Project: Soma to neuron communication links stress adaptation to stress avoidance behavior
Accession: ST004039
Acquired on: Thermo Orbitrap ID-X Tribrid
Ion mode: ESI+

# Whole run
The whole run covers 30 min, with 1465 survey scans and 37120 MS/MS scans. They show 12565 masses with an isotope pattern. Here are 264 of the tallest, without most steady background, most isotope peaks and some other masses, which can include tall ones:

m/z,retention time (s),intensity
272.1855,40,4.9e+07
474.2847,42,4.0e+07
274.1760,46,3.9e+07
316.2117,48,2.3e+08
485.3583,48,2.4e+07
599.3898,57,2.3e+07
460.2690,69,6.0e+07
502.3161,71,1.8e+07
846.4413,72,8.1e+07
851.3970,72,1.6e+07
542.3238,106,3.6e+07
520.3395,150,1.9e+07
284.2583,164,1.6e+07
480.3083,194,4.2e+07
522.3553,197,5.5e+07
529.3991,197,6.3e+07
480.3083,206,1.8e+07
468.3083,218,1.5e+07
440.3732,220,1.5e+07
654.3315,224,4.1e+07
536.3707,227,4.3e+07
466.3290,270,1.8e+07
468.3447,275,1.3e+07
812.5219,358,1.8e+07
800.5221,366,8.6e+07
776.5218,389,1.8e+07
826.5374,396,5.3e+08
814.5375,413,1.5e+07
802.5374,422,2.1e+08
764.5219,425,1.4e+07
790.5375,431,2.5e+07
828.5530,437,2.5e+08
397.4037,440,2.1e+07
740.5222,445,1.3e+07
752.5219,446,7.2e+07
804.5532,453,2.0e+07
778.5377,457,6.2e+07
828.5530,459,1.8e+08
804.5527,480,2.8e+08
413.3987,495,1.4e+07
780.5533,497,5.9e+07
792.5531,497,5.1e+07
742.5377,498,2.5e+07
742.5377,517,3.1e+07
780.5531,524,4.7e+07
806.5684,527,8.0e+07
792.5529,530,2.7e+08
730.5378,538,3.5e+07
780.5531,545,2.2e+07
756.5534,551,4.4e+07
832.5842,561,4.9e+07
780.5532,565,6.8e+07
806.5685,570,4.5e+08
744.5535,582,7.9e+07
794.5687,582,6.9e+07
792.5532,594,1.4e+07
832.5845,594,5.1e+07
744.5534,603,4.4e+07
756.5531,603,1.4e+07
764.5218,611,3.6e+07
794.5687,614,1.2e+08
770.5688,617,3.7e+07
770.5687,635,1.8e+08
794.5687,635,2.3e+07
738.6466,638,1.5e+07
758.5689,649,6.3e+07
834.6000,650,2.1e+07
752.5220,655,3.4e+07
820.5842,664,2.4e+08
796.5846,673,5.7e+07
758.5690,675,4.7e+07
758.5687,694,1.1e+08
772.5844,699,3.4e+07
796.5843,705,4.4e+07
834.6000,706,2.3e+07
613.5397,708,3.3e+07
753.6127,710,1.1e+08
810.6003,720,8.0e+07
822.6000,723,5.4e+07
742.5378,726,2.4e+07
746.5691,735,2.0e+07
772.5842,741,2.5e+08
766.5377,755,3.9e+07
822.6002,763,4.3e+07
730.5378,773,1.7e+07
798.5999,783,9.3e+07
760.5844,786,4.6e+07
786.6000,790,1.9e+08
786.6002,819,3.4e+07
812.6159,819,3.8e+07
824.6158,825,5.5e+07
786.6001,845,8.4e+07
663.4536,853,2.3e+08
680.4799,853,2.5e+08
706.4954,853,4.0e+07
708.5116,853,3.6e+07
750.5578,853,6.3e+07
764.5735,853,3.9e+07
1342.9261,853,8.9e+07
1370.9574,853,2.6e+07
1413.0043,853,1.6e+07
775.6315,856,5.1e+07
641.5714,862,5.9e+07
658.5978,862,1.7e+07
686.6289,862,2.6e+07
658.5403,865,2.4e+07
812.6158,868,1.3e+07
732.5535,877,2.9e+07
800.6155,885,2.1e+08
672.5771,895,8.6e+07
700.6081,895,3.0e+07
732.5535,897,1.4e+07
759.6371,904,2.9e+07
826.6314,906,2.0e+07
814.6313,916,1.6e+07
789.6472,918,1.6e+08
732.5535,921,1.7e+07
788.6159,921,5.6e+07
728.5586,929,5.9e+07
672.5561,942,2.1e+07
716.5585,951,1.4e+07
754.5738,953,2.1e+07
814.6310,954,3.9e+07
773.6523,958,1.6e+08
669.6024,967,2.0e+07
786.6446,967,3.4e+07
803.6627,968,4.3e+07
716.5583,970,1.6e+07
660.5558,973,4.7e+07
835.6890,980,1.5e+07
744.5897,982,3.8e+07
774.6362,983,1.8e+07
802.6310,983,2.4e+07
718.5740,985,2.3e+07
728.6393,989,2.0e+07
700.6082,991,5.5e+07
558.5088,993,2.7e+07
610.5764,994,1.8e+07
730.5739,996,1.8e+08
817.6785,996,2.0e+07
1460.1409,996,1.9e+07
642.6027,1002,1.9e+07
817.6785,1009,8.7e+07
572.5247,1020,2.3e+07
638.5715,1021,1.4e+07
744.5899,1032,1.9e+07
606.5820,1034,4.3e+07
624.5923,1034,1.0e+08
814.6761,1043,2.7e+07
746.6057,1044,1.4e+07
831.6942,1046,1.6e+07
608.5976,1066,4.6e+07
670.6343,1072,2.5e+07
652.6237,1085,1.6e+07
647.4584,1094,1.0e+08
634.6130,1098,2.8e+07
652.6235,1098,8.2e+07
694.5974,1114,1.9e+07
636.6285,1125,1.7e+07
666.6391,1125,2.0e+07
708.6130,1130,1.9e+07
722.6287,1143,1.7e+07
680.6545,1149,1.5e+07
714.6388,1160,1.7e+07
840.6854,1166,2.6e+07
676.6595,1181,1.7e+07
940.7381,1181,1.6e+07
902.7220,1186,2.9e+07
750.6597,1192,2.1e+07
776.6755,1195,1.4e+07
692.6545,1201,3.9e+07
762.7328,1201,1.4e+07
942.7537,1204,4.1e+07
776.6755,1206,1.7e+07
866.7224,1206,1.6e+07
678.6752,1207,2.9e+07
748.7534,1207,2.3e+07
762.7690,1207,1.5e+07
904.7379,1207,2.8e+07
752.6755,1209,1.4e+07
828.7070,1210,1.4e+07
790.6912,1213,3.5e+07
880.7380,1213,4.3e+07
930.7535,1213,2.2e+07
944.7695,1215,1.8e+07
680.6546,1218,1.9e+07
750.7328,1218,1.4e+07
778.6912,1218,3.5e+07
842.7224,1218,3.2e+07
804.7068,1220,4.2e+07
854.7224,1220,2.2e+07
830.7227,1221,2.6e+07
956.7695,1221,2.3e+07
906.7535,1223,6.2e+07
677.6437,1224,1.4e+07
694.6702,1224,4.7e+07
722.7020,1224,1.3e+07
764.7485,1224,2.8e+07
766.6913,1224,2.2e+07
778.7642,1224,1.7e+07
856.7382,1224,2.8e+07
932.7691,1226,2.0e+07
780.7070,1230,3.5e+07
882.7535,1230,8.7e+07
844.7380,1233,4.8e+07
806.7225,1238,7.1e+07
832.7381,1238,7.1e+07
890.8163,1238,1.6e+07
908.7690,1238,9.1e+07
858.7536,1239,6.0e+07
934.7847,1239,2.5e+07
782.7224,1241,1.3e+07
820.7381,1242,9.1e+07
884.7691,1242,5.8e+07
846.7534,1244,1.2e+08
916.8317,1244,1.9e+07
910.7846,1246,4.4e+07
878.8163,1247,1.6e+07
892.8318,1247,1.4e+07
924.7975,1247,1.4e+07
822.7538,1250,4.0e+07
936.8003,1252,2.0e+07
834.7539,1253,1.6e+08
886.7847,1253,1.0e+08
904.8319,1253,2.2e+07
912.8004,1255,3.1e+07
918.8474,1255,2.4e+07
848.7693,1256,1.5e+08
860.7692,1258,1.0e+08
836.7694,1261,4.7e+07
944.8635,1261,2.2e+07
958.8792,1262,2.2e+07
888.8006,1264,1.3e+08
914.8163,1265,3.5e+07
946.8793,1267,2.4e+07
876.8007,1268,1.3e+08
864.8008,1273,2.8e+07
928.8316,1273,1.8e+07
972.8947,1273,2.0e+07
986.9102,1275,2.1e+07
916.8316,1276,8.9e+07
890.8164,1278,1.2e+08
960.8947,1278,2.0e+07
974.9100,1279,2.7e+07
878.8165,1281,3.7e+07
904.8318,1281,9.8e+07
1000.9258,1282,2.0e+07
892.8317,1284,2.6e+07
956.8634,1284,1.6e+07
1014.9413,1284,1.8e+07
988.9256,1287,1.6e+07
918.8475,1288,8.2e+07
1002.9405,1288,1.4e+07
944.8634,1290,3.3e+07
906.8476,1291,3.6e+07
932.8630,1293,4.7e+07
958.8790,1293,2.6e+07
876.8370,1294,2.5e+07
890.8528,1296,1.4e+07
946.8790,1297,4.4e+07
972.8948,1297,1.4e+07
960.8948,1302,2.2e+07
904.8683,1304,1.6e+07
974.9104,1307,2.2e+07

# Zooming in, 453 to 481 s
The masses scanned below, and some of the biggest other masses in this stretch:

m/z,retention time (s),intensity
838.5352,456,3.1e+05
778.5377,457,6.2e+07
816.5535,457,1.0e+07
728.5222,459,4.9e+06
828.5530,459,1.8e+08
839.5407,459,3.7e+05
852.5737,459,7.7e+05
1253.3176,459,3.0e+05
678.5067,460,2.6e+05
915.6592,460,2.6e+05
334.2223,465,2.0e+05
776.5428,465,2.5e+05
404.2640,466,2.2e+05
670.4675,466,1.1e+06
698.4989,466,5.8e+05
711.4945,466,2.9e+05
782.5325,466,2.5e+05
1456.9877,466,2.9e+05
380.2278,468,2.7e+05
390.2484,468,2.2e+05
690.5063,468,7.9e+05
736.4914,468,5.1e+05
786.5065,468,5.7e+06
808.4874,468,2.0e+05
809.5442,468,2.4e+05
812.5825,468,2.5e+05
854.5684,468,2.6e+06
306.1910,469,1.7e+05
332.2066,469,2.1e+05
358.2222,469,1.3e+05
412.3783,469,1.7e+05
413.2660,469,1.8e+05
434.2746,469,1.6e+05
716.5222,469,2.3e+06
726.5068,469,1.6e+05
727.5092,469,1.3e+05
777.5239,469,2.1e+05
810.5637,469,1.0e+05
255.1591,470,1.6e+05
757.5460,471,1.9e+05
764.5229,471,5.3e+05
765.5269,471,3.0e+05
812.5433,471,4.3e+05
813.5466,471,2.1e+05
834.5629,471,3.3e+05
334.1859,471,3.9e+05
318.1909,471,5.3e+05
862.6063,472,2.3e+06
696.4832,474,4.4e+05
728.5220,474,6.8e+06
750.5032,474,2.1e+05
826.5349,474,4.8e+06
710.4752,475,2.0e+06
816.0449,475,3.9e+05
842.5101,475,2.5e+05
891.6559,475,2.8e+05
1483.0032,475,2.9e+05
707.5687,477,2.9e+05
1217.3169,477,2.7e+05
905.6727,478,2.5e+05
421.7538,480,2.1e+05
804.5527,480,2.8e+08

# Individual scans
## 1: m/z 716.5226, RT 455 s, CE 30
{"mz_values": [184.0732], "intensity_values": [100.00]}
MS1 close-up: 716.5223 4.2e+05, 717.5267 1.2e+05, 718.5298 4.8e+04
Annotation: Composition C39H75NO8P+; not identified further. Estimated probability 0.97. Likely class: Glycerophospholipids.
Peaks: 184.0732 = C5H15NO4P+

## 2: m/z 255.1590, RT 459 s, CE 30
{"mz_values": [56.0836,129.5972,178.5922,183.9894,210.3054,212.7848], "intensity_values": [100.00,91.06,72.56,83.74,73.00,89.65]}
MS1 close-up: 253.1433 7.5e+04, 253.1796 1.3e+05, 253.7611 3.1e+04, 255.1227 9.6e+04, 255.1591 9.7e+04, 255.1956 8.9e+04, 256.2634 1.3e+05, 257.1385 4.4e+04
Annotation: Best ion formula, uncertain: C14H23O4+. This scan alone may not settle the call. Some main peaks are unassigned, so the spectrum may be mixed. The spectrum may be mixed.

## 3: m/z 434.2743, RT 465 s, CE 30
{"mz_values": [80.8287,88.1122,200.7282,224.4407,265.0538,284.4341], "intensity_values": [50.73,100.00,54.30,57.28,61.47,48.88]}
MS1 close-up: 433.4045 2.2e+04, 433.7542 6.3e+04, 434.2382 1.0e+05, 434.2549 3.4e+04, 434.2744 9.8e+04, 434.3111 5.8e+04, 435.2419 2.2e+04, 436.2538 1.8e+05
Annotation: Best ion formula, uncertain: C21H40NO8+. This scan alone may not settle the call. Some main peaks are unassigned, so the spectrum may be mixed. The spectrum may be mixed.

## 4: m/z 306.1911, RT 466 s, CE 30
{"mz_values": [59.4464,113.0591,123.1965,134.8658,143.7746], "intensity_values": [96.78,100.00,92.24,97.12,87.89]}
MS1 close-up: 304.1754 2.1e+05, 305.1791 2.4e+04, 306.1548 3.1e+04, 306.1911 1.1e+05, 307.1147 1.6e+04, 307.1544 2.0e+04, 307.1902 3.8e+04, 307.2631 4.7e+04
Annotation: Best ion formula, uncertain: C14H28NO6+. This scan alone may not settle the call. Some main peaks are unassigned, so the spectrum may be mixed.

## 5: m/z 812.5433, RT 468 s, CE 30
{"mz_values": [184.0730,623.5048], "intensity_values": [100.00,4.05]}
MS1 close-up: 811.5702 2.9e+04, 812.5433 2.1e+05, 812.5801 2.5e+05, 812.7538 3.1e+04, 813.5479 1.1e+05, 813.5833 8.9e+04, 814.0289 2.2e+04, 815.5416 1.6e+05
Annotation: Likely the lipid PS 38:4 (C44H78NO10P, [M+H]+). Estimated probability 0.70. The spectrum may be mixed.
Peaks: 184.0730 = C5H15NO4P+

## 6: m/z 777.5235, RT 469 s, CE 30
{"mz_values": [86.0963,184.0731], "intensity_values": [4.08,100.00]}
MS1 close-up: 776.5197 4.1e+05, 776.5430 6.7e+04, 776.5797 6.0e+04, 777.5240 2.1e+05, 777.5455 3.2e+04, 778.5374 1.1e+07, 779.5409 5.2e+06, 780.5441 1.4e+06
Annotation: Composition C42H76NNaO8P+; not identified further. Estimated probability 0.91. Likely class: Glycerophospholipids. What was isolated is the M+1 isotope of that ion.

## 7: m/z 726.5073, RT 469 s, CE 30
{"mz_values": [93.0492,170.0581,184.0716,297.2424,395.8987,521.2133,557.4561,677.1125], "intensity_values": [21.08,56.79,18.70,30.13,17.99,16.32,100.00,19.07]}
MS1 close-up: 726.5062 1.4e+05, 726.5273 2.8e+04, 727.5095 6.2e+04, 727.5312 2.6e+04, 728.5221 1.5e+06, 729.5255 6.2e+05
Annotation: C40H73NO8P+; most likely C40H72NO8P as [M+H]+. No structure assigned. Estimated probability 0.74. Likely class: Glycerophospholipids.
Chance of each structure for C40H72NO8P [M+H]+: CCC=CCC=CCC=CCC=CCCCCC(=O)OC(COC(=O)CCCCCCCCCCCCCC)COP(=O)(O)OCCN(C)C: 0.20; CCC=CCC=CCC=CCC=CCCCCC(=O)OCC(COP(=O)(O)OCCN(C)C)OC(=O)CCCCCCCCCCCCCC: 0.08; something else: 0.72
Peaks: 170.0581 = C4H13NO4P+; 297.2424 = C18H33O3+; 557.4561 = C36H61O4+ (loss of C4H12NO4P)

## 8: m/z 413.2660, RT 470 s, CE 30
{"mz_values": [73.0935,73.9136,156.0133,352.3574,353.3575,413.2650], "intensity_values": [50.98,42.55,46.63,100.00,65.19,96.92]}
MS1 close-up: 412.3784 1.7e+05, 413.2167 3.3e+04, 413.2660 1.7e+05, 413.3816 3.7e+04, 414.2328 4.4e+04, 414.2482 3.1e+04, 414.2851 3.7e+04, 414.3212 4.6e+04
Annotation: Composition C24H38NaO4+; not identified further. This scan alone may not settle the call. Some main peaks are unassigned, so the spectrum may be mixed.

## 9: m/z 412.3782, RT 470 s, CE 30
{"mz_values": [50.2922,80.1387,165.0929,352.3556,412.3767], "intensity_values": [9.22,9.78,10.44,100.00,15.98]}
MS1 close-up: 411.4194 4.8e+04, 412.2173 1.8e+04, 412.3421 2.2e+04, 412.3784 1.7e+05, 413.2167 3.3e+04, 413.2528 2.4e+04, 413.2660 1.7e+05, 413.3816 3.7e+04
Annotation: Best ion formula, uncertain: C25H50NO3+. This scan alone may not settle the call. Estimated probability 0.71.
Peaks: 352.3556 = C23H46NO+ (loss of C2H4O2); 412.3767 = C25H50NO3+ precursor

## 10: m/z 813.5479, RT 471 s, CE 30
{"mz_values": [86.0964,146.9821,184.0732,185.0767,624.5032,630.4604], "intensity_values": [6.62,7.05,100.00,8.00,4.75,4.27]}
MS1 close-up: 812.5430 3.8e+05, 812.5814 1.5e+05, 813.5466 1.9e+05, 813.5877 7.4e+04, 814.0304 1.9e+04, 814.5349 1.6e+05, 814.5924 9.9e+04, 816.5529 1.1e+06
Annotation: Best ion formula, uncertain: C44H79NO10P+. Estimated probability 0.88. Likely class: Glycerophospholipids. What was isolated is the M+1 isotope of that ion.

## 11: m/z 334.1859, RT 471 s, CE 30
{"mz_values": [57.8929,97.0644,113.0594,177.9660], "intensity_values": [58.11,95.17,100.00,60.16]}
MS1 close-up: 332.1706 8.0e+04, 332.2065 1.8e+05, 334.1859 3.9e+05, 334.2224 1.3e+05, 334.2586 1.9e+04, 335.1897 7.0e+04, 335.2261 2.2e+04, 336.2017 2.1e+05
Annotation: Composition C15H28NO7+; not identified further. This scan alone may not settle the call. Estimated probability 0.91.
Peaks: 97.0644 = C6H9O+; 113.0594 = C6H9O2+

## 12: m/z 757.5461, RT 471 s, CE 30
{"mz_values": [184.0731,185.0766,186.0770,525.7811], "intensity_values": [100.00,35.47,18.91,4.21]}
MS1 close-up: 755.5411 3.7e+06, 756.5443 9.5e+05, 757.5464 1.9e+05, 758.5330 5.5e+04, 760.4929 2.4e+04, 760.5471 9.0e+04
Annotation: Best ion formula, uncertain: C41H78N2O8P+. Another ion of the same compound would help confirm this. Estimated probability 0.82.
Peaks: 184.0731 = C5H15NO4P+

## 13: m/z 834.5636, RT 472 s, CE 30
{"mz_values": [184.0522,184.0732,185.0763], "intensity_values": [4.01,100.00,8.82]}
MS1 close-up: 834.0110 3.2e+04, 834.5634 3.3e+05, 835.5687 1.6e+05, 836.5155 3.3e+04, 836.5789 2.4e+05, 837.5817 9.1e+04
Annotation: Best ion formula, uncertain: C47H81NO9P+.
Peaks: 184.0732 = C5H15NO4P+

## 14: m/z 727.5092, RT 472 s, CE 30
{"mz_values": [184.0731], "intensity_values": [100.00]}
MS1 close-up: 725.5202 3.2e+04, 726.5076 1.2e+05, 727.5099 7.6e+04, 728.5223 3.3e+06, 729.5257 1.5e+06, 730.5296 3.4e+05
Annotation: Tentatively the lipid PC 32:4 (C40H72NO8P, [M+H]+). What was isolated is the M+1 isotope of that ion. Estimated probability 0.67.

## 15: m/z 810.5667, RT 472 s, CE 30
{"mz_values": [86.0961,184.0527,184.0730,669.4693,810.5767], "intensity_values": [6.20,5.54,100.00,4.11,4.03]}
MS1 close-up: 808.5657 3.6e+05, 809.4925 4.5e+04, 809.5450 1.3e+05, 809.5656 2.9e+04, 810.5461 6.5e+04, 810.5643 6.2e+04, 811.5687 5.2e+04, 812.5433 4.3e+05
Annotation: Best ion formula, uncertain: C45H81NO9P+. The spectrum may be mixed.
Peaks: 86.0961 = C5H12N+; 184.0730 = C5H15NO4P+

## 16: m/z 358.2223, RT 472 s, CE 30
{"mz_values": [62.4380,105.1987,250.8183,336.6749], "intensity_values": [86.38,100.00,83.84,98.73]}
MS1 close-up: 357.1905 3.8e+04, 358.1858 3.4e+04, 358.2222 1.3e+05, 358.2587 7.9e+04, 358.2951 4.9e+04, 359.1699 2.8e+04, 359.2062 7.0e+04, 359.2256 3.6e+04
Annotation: Best ion formula, uncertain: C18H32NO6+. Another ion of the same compound would help confirm this. Some main peaks are unassigned, so the spectrum may be mixed. The spectrum may be mixed.

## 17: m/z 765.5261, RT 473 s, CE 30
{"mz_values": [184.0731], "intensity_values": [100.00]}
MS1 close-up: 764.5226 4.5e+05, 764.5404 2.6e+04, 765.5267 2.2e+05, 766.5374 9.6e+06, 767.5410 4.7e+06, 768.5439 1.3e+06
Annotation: [M+H]+ of C43H74NO8P; a weak lead is CCC=CCC=CCC=CCCCCCCCC(=O)OC(COC(=O)CCCCC=CCC=CCC=CCCCCC)COP(=O)(O)OCCN(C)C or something close to it. Estimated probability 0.50. Likely class: Glycerophospholipids. What was isolated is the M+1 isotope of that ion.

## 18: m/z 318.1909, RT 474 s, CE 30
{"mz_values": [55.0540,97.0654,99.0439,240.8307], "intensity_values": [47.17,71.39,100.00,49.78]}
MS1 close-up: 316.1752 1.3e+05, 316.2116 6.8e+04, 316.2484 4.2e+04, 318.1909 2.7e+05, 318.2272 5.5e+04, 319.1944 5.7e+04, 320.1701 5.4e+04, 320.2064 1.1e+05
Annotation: Composition C15H28NO6+; not identified further. This scan alone may not settle the call. Estimated probability 0.93.
Peaks: 55.0540 = C4H7+; 97.0654 = C6H9O+; 99.0439 = C5H7O2+

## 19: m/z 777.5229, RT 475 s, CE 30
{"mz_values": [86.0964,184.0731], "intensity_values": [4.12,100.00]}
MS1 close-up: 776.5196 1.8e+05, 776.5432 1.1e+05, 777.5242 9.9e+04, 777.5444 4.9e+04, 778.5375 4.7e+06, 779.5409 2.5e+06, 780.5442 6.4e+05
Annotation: Composition C42H76NNaO8P+; not identified further. Estimated probability 0.91. Likely class: Glycerophospholipids. What was isolated is the M+1 isotope of that ion.

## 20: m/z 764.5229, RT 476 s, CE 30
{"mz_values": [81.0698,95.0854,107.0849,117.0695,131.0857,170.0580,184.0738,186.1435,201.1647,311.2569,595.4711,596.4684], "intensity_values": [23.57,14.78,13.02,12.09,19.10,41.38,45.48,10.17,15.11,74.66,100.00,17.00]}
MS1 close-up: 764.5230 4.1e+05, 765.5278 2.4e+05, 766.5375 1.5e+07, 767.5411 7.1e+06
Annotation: C43H75NO8P+; most likely C43H74NO8P as [M+H]+. No structure assigned. Estimated probability 0.96. Likely class: Glycerophospholipids.
Chance of each structure for C43H74NO8P [M+H]+: CCC=CCC=CCC=CCC=CCC=CCCCC(=O)OC(COC(=O)CCCCCCCC=CCCCCCC)COP(=O)(O)OCCN(C)C: 0.09; CCC=CCC=CCC=CCC=CCC=CCCCC(=O)OCC(COP(=O)(O)OCCN(C)C)OC(=O)CCCCCCCC=CCCCCCC: 0.07; something else: 0.84
Peaks: 81.0698 = C6H9+; 95.0854 = C7H11+; 107.0849 = C8H11+; 117.0695 = C9H9+; 131.0857 = C10H11+; 170.0580 = C4H13NO4P+; 184.0738 = C5H15NO4P+; 311.2569 = C19H35O3+; 595.4711 = C39H63O4+ (loss of C4H12NO4P)

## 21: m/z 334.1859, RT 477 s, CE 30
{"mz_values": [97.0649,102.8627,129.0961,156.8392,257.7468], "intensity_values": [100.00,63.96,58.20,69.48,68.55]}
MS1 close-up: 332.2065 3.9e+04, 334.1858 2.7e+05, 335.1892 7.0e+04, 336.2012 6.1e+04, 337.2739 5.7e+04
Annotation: Composition C15H28NO7+; not identified further. This scan alone may not settle the call. Some main peaks are unassigned, so the spectrum may be mixed.

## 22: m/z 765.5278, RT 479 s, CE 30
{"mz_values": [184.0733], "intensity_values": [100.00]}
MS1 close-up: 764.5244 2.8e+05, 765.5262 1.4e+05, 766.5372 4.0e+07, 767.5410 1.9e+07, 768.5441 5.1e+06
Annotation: Best ion formula, uncertain: C43H75NO8P+. What was isolated is the M+1 isotope of that ion. Estimated probability 0.63.

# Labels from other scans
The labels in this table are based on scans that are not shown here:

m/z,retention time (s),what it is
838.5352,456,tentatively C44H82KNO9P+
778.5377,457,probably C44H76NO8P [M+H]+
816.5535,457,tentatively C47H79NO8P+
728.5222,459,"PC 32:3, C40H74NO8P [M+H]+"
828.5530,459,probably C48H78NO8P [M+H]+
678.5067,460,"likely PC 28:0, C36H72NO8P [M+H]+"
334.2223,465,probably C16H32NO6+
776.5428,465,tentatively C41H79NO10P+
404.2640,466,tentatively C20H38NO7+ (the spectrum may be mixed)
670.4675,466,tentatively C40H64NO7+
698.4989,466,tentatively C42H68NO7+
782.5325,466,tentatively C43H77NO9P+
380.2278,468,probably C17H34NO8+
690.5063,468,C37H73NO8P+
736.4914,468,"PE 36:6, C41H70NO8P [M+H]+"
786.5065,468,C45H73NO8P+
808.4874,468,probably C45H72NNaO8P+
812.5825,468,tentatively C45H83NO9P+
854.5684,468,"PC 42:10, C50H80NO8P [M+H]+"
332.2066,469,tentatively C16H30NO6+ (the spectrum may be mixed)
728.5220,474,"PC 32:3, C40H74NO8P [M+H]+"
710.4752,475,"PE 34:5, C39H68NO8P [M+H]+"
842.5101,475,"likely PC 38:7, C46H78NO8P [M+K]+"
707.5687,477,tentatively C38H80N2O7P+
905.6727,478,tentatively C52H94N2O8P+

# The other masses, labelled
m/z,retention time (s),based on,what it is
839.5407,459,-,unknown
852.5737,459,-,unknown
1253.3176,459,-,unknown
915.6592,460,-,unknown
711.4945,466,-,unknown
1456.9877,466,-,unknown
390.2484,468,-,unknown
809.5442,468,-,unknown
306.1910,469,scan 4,tentatively C14H28NO6+ (the spectrum may be mixed)
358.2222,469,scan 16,tentatively C18H32NO6+ (the spectrum may be mixed)
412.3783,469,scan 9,tentatively C25H50NO3+
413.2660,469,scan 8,probably C24H38NaO4+ (the spectrum may be mixed)
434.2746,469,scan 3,tentatively C21H40NO8+ (the spectrum may be mixed)
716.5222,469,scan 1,C39H75NO8P+
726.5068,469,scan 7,probably C40H72NO8P [M+H]+
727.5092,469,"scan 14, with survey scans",probably an isotope peak of 726.5068
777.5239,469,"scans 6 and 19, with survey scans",probably an isotope peak of 776.5197
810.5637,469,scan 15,tentatively C45H81NO9P+ (the spectrum may be mixed)
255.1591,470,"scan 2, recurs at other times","tentatively C14H23O4+ (the spectrum may be mixed) (perhaps background, or a peak's tail)"
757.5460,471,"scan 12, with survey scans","probably an isotope peak of 754.5375, and not the ion that its scan alone suggests"
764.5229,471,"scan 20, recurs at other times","probably C43H74NO8P [M+H]+ (perhaps background, or a peak's tail)"
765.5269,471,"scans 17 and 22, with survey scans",probably an isotope peak of 764.5229
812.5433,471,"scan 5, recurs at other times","likely PS 38:4, C44H78NO10P [M+H]+ (the spectrum may be mixed) (perhaps background, or a peak's tail)"
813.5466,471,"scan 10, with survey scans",probably an isotope peak of 812.5433
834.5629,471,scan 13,tentatively C47H81NO9P+
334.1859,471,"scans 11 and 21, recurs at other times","probably C15H28NO7+ (perhaps background, or a peak's tail)"
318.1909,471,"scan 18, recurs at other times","probably C15H28NO6+ (perhaps background, or a peak's tail)"
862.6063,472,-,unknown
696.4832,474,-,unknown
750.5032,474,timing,probably [M+Na]+ of the molecule that gives 728.5220 (PC 32:3)
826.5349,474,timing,probably [M+Na]+ of the molecule that gives 842.5101 (likely PC 38:7)
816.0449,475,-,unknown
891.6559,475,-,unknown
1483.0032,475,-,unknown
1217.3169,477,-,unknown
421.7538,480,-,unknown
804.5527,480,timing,probably [M+H]+ of the molecule that gives 842.5101 (likely PC 38:7)

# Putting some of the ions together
- At 474 s, 2 masses probably come from one molecule, PC 32:3 (C40H74NO8P): 728.5220 [M+H]+ and 750.5032 [M+Na]+.
- At 475 s, 3 masses probably come from one molecule, likely PC 38:7 (C46H78NO8P): 842.5101 [M+K]+, 804.5527 [M+H]+ and 826.5349 [M+Na]+.